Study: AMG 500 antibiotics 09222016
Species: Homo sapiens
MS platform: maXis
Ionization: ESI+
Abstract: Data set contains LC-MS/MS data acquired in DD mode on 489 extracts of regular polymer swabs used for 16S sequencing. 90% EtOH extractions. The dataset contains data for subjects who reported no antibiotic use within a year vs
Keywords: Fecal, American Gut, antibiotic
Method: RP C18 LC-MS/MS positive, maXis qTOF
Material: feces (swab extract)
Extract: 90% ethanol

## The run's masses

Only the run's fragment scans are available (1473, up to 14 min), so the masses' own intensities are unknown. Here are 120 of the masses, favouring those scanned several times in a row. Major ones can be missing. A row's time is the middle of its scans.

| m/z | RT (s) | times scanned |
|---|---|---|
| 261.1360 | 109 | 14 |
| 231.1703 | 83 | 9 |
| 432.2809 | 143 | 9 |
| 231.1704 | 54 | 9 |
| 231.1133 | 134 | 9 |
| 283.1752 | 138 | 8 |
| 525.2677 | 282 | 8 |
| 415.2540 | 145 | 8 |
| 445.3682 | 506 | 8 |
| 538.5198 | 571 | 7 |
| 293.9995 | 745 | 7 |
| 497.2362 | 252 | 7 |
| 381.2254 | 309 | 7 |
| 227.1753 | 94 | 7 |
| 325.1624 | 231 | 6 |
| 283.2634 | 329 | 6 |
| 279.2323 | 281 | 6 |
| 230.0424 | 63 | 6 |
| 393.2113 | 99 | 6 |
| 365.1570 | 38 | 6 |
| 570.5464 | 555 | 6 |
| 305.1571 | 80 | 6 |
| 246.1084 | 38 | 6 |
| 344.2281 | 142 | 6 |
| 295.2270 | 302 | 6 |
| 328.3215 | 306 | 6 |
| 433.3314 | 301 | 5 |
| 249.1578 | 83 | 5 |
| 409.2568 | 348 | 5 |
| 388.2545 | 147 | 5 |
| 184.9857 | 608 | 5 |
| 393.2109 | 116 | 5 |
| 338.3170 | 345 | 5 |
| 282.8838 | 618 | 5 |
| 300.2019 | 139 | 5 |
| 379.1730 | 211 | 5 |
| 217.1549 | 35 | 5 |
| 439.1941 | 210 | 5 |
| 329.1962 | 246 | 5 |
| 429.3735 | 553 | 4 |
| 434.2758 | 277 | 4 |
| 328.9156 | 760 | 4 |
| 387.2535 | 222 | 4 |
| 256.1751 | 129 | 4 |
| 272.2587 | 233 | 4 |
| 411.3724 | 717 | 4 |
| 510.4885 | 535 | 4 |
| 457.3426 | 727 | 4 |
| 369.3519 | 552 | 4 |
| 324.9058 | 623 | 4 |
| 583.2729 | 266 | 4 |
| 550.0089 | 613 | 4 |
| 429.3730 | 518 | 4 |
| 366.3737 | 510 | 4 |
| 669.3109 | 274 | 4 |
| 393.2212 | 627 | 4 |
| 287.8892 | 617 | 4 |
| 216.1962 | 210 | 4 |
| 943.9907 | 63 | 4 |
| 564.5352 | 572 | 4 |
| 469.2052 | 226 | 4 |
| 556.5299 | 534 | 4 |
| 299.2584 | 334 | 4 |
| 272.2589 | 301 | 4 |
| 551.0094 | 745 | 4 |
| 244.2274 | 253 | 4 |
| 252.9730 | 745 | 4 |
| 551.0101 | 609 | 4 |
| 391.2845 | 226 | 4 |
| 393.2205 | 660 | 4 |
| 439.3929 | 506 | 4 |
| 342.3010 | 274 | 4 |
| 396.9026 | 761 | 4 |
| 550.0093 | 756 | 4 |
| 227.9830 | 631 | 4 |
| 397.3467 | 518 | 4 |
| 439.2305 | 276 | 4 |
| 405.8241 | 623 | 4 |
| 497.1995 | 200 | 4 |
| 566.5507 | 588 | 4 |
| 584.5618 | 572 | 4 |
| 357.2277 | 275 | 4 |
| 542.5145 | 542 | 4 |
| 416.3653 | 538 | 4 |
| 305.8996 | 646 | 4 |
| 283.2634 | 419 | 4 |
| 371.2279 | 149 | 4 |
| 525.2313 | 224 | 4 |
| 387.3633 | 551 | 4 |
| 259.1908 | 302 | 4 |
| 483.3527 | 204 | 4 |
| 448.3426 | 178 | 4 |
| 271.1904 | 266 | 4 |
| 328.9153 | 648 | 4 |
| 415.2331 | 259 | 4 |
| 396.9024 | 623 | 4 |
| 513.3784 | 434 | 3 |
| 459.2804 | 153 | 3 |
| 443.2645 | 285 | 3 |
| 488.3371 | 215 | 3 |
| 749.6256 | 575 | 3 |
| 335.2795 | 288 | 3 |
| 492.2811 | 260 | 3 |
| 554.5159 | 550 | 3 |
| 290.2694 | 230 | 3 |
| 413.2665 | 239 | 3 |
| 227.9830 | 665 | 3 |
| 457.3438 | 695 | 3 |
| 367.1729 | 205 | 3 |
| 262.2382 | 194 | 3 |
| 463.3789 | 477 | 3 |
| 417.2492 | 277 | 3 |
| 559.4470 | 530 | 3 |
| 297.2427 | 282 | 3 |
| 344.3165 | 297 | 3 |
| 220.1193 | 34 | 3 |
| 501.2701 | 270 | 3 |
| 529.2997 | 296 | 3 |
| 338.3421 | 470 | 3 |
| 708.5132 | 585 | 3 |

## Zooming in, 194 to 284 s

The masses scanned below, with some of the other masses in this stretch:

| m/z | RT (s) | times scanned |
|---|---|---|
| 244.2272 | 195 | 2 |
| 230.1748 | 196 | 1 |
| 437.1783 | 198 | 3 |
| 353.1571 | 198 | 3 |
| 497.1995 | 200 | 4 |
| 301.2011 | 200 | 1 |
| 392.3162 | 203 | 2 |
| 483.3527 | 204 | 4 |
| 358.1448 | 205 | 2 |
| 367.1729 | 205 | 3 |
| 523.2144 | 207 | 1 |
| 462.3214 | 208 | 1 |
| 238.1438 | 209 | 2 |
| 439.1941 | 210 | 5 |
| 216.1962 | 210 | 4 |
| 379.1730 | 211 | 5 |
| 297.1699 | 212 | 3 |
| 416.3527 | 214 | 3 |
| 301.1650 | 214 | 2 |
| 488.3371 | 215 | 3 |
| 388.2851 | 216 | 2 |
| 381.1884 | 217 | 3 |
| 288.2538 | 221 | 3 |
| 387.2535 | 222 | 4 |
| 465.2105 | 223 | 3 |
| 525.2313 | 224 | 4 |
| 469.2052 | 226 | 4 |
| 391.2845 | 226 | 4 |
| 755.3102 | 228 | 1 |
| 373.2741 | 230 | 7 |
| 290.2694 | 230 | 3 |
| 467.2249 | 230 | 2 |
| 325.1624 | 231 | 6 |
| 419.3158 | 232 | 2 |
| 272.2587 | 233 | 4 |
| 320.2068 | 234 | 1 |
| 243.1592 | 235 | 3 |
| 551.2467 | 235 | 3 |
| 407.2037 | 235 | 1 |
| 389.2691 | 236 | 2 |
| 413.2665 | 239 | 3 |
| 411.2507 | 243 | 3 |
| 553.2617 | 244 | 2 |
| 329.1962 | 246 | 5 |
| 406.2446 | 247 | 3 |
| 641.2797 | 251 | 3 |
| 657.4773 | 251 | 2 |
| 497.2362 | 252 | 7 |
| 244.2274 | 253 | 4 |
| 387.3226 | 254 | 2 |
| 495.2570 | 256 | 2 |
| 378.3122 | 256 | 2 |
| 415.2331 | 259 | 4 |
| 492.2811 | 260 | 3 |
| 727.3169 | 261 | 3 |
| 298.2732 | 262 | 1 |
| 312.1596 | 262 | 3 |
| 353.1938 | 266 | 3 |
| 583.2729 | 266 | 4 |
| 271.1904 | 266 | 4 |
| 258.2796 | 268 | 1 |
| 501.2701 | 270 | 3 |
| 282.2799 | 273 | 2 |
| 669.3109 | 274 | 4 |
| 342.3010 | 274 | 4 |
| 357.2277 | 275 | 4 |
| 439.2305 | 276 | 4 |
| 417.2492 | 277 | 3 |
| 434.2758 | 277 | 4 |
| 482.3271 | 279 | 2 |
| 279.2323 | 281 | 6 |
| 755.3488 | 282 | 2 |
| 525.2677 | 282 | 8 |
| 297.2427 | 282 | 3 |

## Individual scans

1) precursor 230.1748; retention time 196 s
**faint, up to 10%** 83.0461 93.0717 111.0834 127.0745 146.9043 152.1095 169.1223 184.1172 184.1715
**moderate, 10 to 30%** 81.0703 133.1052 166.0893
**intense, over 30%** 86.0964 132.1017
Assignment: By mass alone: 169.1223 C10H17O2+, 132.1017 C6H14NO2+, 86.0964 C5H12N+. Possible markers: 86.0964 (leucine or isoleucine immonium). Ranked ion formulas (unconfirmed): C12H24NO3+, score 0.49. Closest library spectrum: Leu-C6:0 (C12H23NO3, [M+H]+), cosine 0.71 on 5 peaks; too weak to name it.

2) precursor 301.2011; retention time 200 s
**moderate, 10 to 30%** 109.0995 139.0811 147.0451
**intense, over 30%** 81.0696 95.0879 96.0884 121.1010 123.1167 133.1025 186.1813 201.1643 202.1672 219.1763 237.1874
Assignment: Tentative composition C16H29O5+. Some main peaks are unassigned, so the spectrum may be mixed.

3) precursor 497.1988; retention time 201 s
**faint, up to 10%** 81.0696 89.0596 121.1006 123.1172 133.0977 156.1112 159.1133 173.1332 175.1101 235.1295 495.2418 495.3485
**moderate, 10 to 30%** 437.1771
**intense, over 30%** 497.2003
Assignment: Precursor loses C2H4O2 to 437.1771. By mass alone: 121.1006 C9H13+, 89.0596 C4H9O2+, 81.0696 C6H9+. Possible markers: 89.0596 (polyethylene glycol unit).

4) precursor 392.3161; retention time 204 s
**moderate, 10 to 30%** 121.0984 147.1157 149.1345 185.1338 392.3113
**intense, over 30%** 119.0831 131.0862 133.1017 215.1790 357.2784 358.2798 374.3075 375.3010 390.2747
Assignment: Composition C24H42NO3+; not identified further.

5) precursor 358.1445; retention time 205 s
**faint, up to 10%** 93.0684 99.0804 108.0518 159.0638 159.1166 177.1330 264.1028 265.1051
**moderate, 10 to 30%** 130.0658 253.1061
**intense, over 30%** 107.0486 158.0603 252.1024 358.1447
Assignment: Ion C23H20NO3+, likely [M+H]+ of C23H19NO3; structure open.

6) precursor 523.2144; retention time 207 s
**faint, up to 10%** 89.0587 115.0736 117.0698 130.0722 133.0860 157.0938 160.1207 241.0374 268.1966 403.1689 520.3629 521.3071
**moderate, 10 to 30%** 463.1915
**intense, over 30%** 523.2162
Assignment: Precursor loses C2H4O2 to 463.1915. By mass alone: 133.0860 C6H13O3+, 117.0698 C9H9+. Possible markers: 133.0860 (polyethylene glycol unit).

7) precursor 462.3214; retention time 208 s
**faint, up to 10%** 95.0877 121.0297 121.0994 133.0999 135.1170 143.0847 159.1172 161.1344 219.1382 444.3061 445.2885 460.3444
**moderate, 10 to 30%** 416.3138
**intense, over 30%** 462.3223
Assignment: Composition C27H44NO5+; not identified further.

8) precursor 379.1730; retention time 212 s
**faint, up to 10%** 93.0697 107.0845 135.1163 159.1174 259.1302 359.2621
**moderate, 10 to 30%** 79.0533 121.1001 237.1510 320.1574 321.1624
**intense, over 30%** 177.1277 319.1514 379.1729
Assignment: Ion C18H28NaO7+, likely [M+Na]+ of C18H28O7; structure open. Class: Carboxylic acids and derivatives.
Annotated peaks:
- 79.0533 C6H7+
- 93.0697 C7H9+
- 107.0845 C8H11+
- 121.1001 C9H13+
- 135.1163 C10H15+
- 159.1174 C12H15+
- 177.1277 C12H17O+
- 259.1302 C14H20NaO3+
- 319.1514 C16H24NaO5+
- 379.1729 precursor

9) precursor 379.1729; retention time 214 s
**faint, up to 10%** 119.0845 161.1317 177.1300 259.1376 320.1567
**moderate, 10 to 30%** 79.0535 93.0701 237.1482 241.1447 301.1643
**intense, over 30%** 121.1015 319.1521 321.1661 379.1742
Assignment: Ion C18H28NaO7+, likely [M+Na]+ of C18H28O7; structure open. Class: Carboxylic acids and derivatives.
Annotated peaks:
- 79.0535 C6H7+
- 93.0701 C7H9+
- 119.0845 C9H11+
- 121.1015 C9H13+
- 161.1317 C12H17+
- 237.1482 C14H21O3+
- 301.1643 C15H25O6+
- 321.1661 C16H26NaO5+
- 379.1742 precursor

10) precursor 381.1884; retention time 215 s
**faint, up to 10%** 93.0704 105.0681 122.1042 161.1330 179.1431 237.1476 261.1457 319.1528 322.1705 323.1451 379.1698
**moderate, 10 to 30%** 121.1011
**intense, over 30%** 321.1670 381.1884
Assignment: Ion C18H30NaO7+, likely [M+Na]+ of C18H30O7; structure open.
Ranked candidates for C18H30O7 [M+Na]+:
- 2-[6-(2,4-diacetyloxybutyl)-3-methyloxan-2-yl]ethyl acetate, CC(=O)OCCC(CC1CCC(C)C(CCOC(C)=O)O1)OC(C)=O: 0.16
- something else: 0.84
Annotated peaks:
- 93.0704 C7H9+
- 121.1011 C9H13+
- 161.1330 C12H17+
- 179.1431 C12H19O+
- 237.1476 C14H21O3+
- 261.1457 C14H22NaO3+
- 321.1670 C16H26NaO5+
- 323.1451 C15H24NaO6+
- 381.1884 precursor

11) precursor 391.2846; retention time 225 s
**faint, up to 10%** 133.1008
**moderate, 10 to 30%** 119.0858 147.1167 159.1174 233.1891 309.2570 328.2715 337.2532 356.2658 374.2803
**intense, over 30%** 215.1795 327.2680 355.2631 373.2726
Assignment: C24H38O4, [M+H]+: 12-Ketolithocholic acid or an isomer (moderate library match). CC(CCC(=O)O)C1CCC2C3CCC4CC(O)CCC4(C)C3CC(=O)C12C. Class: Lipids and lipid-like molecules / Steroids and steroid derivatives.
Annotated peaks:
- 119.0858 C9H11+
- 133.1008 C10H13+
- 147.1167 C11H15+
- 159.1174 C12H15+
- 215.1795 C16H23+
- 309.2570 C23H33+
- 327.2680 C23H35O+
- 355.2631 C24H35O2+
- 373.2726 C24H37O3+

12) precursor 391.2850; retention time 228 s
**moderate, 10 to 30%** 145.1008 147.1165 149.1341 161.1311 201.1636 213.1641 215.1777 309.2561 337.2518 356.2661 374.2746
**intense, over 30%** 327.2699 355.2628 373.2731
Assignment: Ion C24H39O4+, likely [M+H]+ of C24H38O4; structure open. Class: Steroids and steroid derivatives.
Ranked candidates for C24H38O4 [M+H]+:
- 12-Ketolithocholic acid, CC(CCC(=O)O)C1CCC2C3CCC4CC(O)CCC4(C)C3CC(=O)C12C: 0.20
- 3beta-Hydroxy-11-oxo-5beta-cholan-24-oic Acid, CC(CCC(=O)O)C1CCC2C3CCC4CC(O)CCC4(C)C3C(=O)CC12C: 0.06
- 3a,7k-chenodeoxy-cholic-acid, CC(CCC(=O)O)C1CCC2C3C(=O)CC4CC(O)CCC4(C)C3CCC12C: 0.06
- 7beta-Hydroxy-12-oxo-5beta-cholan-24-oic Acid, CC(CCC(=O)O)C1CCC2C3C(O)CC4CCCCC4(C)C3CC(=O)C12C: 0.03
- something else: 0.65
Annotated peaks:
- 145.1008 C11H13+
- 147.1165 C11H15+
- 201.1636 C15H21+
- 213.1641 C16H21+
- 309.2561 C23H33+
- 337.2518 C24H33O+
- 355.2628 C24H35O2+
- 373.2731 C24H37O3+

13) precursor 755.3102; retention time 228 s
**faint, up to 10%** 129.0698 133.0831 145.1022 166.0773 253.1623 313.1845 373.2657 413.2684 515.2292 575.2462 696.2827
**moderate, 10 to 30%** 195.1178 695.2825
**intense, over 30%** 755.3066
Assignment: Precursor loses C6H12O6 to 575.2462. By mass alone: 129.0698 C10H9+.

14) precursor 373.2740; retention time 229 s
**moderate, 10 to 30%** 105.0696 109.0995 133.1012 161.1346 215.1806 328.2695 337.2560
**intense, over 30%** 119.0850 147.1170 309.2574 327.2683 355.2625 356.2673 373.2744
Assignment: Comes out with scan 11, and the two masses fit one molecule, C24H38O4, as [M+H]+ there and [M+H-H2O]+ here. That would make the ion C24H37O3+.
Ranked candidates for C24H38O4 [M+H-H2O]+:
- 3a,7k-chenodeoxy-cholic-acid, CC(CCC(=O)O)C1CCC2C3C(=O)CC4CC(O)CCC4(C)C3CCC12C: 0.10
- something else: 0.90
Annotated peaks:
- 105.0696 C8H9+
- 119.0850 C9H11+
- 133.1012 C10H13+
- 147.1170 C11H15+
- 309.2574 C23H33+
- 327.2683 C23H35O+
- 355.2625 C24H35O2+
- 373.2744 precursor

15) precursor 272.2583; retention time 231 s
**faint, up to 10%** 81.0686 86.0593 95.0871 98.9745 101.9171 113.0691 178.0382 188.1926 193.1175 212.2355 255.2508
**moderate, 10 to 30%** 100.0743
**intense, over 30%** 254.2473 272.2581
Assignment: Composition C16H34NO2+; not identified further. This scan alone may not settle the call.
Annotated peaks:
- 86.0593 C4H8NO+
- 254.2473 C16H32NO+
- 272.2581 precursor

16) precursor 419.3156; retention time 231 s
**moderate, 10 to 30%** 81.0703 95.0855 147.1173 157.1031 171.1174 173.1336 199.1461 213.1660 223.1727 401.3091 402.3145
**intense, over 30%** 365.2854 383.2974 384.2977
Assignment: Composition C26H43O4+; not identified further.

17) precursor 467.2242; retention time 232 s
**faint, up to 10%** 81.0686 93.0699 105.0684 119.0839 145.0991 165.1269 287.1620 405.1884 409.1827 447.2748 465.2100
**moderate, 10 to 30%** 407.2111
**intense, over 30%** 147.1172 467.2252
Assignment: Tentative composition C22H36NaO9+. This scan alone may not settle the call.

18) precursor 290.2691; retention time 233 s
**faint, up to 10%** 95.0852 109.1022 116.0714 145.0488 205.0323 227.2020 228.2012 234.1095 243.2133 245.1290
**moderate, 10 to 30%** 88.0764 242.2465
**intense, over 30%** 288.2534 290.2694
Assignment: Ion C16H36NO3+, likely [M+H]+ of C16H35NO3; structure open.

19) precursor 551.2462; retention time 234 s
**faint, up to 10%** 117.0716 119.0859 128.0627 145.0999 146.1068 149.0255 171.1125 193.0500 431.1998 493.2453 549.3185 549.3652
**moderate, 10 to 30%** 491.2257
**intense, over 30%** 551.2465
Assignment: Ion C26H40NaO11+, likely [M+Na]+ of C26H40O11; structure open.
Annotated peaks:
- 119.0859 C9H11+
- 128.0627 C10H8+•
- 145.0999 C11H13+
- 193.0500 C10H9O4+
- 551.2465 precursor

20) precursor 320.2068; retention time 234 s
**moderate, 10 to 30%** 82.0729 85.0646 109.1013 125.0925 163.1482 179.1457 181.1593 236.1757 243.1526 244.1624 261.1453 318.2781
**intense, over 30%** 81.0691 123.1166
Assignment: Tentative composition C15H30NO6+.
Annotated peaks:
- 81.0691 C6H9+
- 85.0646 C5H9O+
- 109.1013 C8H13+
- 123.1166 C9H15+
- 163.1482 C12H19+
- 181.1593 C12H21O+

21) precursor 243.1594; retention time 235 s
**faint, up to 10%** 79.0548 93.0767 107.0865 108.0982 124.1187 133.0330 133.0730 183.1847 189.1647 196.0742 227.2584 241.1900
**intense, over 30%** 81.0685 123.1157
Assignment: Tentative composition C13H23O4+. This scan alone may not settle the call.
Annotated peaks:
- 79.0548 C6H7+
- 123.1157 C9H15+

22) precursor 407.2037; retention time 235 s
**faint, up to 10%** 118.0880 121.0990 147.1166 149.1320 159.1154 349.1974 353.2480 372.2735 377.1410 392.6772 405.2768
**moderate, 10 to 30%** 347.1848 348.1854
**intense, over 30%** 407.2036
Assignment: Tentative composition C20H32NaO7+.

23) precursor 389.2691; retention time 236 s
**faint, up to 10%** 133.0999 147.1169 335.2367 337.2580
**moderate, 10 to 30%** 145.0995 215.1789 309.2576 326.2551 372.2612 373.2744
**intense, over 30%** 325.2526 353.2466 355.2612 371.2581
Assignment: Ion C24H37O4+, likely [M+H]+ of C24H36O4; structure open.
Ranked candidates for C24H36O4 [M+H]+:
- 3,12-Diketocholanic acid, CC(CCC(=O)O)C1CCC2C3CCC4CC(=O)CCC4(C)C3CC(=O)C12C: 0.17
- something else: 0.83
Annotated peaks:
- 147.1169 C11H15+
- 215.1789 C16H23+
- 309.2576 C23H33+
- 325.2526 C23H33O+
- 335.2367 C24H31O+
- 353.2466 C24H33O2+
- 371.2581 C24H35O3+

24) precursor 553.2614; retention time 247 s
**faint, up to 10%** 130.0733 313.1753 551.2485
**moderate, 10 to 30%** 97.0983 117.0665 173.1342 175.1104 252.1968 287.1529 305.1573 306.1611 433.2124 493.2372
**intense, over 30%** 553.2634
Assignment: Tentative composition C26H42NaO11+. This scan alone may not settle the call.

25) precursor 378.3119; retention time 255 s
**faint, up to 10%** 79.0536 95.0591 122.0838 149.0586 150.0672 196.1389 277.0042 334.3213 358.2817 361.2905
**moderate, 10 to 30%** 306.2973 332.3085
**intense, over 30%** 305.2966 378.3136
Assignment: Precursor loses CO2 to 334.3213. By mass alone: 79.0536 C6H7+.

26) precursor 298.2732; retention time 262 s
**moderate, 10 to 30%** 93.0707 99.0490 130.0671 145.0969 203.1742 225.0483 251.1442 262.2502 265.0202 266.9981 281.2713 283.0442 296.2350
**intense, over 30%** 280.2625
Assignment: Composition C18H36NO2+; not identified further. This scan alone may not settle the call. Some main peaks are unassigned, so the spectrum may be mixed.

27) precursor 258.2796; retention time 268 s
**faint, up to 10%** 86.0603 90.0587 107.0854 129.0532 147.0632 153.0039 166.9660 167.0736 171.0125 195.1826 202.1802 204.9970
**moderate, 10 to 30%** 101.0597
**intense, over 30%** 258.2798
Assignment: Not annotated.

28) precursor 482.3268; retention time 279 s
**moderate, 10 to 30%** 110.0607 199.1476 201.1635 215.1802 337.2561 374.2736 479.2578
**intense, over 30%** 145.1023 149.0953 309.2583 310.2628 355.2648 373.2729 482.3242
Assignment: Tentative composition C30H44NO4+. This scan alone may not settle the call.

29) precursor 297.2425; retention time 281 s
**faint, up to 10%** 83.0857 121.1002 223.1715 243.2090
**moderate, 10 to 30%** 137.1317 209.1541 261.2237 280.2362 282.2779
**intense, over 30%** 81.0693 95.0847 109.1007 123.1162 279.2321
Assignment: Composition C18H33O3+; not identified further.
Annotated peaks:
- 81.0693 C6H9+
- 83.0857 C6H11+
- 95.0847 C7H11+
- 109.1007 C8H13+
- 121.1002 C9H13+
- 123.1162 C9H15+
- 137.1317 C10H17+
- 209.1541 C13H21O2+
- 279.2321 C18H31O2+

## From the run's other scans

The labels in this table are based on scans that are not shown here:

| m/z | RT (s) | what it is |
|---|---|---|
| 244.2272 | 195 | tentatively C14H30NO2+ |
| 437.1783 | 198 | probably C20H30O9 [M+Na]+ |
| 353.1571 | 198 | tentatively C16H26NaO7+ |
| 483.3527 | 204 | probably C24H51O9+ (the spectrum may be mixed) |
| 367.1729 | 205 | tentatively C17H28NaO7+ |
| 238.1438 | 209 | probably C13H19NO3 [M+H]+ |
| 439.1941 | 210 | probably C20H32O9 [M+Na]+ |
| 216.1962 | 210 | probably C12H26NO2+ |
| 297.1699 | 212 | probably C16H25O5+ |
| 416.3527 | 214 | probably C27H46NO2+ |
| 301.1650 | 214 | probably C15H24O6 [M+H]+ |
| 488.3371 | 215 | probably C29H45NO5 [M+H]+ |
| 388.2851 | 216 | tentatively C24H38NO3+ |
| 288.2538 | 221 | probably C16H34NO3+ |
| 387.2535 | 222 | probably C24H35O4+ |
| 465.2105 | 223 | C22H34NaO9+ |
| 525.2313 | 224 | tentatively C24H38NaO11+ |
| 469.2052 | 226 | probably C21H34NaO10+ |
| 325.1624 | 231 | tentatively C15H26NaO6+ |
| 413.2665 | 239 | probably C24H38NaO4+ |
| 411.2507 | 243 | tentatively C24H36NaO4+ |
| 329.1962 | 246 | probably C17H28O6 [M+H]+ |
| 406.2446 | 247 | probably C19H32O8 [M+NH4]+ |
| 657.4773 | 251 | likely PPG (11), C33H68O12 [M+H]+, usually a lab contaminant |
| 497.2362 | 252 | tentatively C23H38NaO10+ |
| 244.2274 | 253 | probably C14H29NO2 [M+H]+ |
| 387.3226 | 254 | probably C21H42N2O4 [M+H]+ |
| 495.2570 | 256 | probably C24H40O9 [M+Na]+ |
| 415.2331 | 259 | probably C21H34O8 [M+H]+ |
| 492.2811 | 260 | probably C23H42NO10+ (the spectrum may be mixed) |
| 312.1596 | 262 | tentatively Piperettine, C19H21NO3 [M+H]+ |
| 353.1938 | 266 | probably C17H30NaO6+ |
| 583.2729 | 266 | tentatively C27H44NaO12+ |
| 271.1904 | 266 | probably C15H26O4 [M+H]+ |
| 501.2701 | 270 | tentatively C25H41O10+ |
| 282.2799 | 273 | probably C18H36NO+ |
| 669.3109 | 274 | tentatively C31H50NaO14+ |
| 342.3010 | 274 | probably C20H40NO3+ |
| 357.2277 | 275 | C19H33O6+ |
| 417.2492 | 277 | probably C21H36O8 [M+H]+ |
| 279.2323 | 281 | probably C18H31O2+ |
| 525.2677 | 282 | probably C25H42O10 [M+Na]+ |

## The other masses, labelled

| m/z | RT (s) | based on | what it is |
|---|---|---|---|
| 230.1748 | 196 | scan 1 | unknown |
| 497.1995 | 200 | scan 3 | unknown |
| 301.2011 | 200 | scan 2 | tentatively C16H29O5+ (the spectrum may be mixed) |
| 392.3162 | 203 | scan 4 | probably C24H42NO3+ |
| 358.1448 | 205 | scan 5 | probably C23H19NO3 [M+H]+ |
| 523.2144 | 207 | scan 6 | unknown |
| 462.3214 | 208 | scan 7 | probably C27H44NO5+ |
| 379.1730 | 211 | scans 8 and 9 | probably C18H28O7 [M+Na]+ |
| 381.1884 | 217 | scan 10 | probably C18H30O7 [M+Na]+ |
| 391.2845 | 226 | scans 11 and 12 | tentatively 12-Ketolithocholic acid or an isomer, C24H38O4 [M+H]+ |
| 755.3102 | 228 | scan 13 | unknown |
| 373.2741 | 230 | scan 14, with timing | probably [M+H-H2O]+ of the molecule that gives 391.2845 (tentatively 12-Ketolithocholic acid or an isomer) |
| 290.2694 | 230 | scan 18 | probably C16H35NO3 [M+H]+ |
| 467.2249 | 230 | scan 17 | tentatively C22H36NaO9+ |
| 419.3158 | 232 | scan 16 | probably C26H43O4+ |
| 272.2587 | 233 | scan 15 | probably C16H34NO2+ |
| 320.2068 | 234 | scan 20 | tentatively C15H30NO6+ |
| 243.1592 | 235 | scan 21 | tentatively C13H23O4+ |
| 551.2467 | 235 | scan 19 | probably C26H40O11 [M+Na]+ |
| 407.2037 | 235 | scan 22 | tentatively C20H32NaO7+ |
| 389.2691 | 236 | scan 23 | probably C24H36O4 [M+H]+ |
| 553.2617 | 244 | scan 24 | tentatively C26H42NaO11+ |
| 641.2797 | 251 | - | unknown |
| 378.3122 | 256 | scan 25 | unknown |
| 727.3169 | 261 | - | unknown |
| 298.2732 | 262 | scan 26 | probably C18H36NO2+ (the spectrum may be mixed) |
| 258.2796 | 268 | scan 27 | unknown |
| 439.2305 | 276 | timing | probably [M+Na]+ of the molecule that gives 417.2492 (C21H36O8) |
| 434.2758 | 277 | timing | probably [M+NH4]+ of the molecule that gives 417.2492 (C21H36O8) |
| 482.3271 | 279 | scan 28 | tentatively C30H44NO4+ |
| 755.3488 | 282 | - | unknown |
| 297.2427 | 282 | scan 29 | C18H33O3+ |

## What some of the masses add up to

- At 226 s, 2 masses probably come from one molecule, tentatively 12-Ketolithocholic acid or an isomer (C24H38O4): 391.2845 [M+H]+ and 373.2741 [M+H-H2O]+.
- At 277 s, 3 masses probably come from one molecule, C21H36O8: 417.2492 [M+H]+, 439.2305 [M+Na]+ and 434.2758 [M+NH4]+.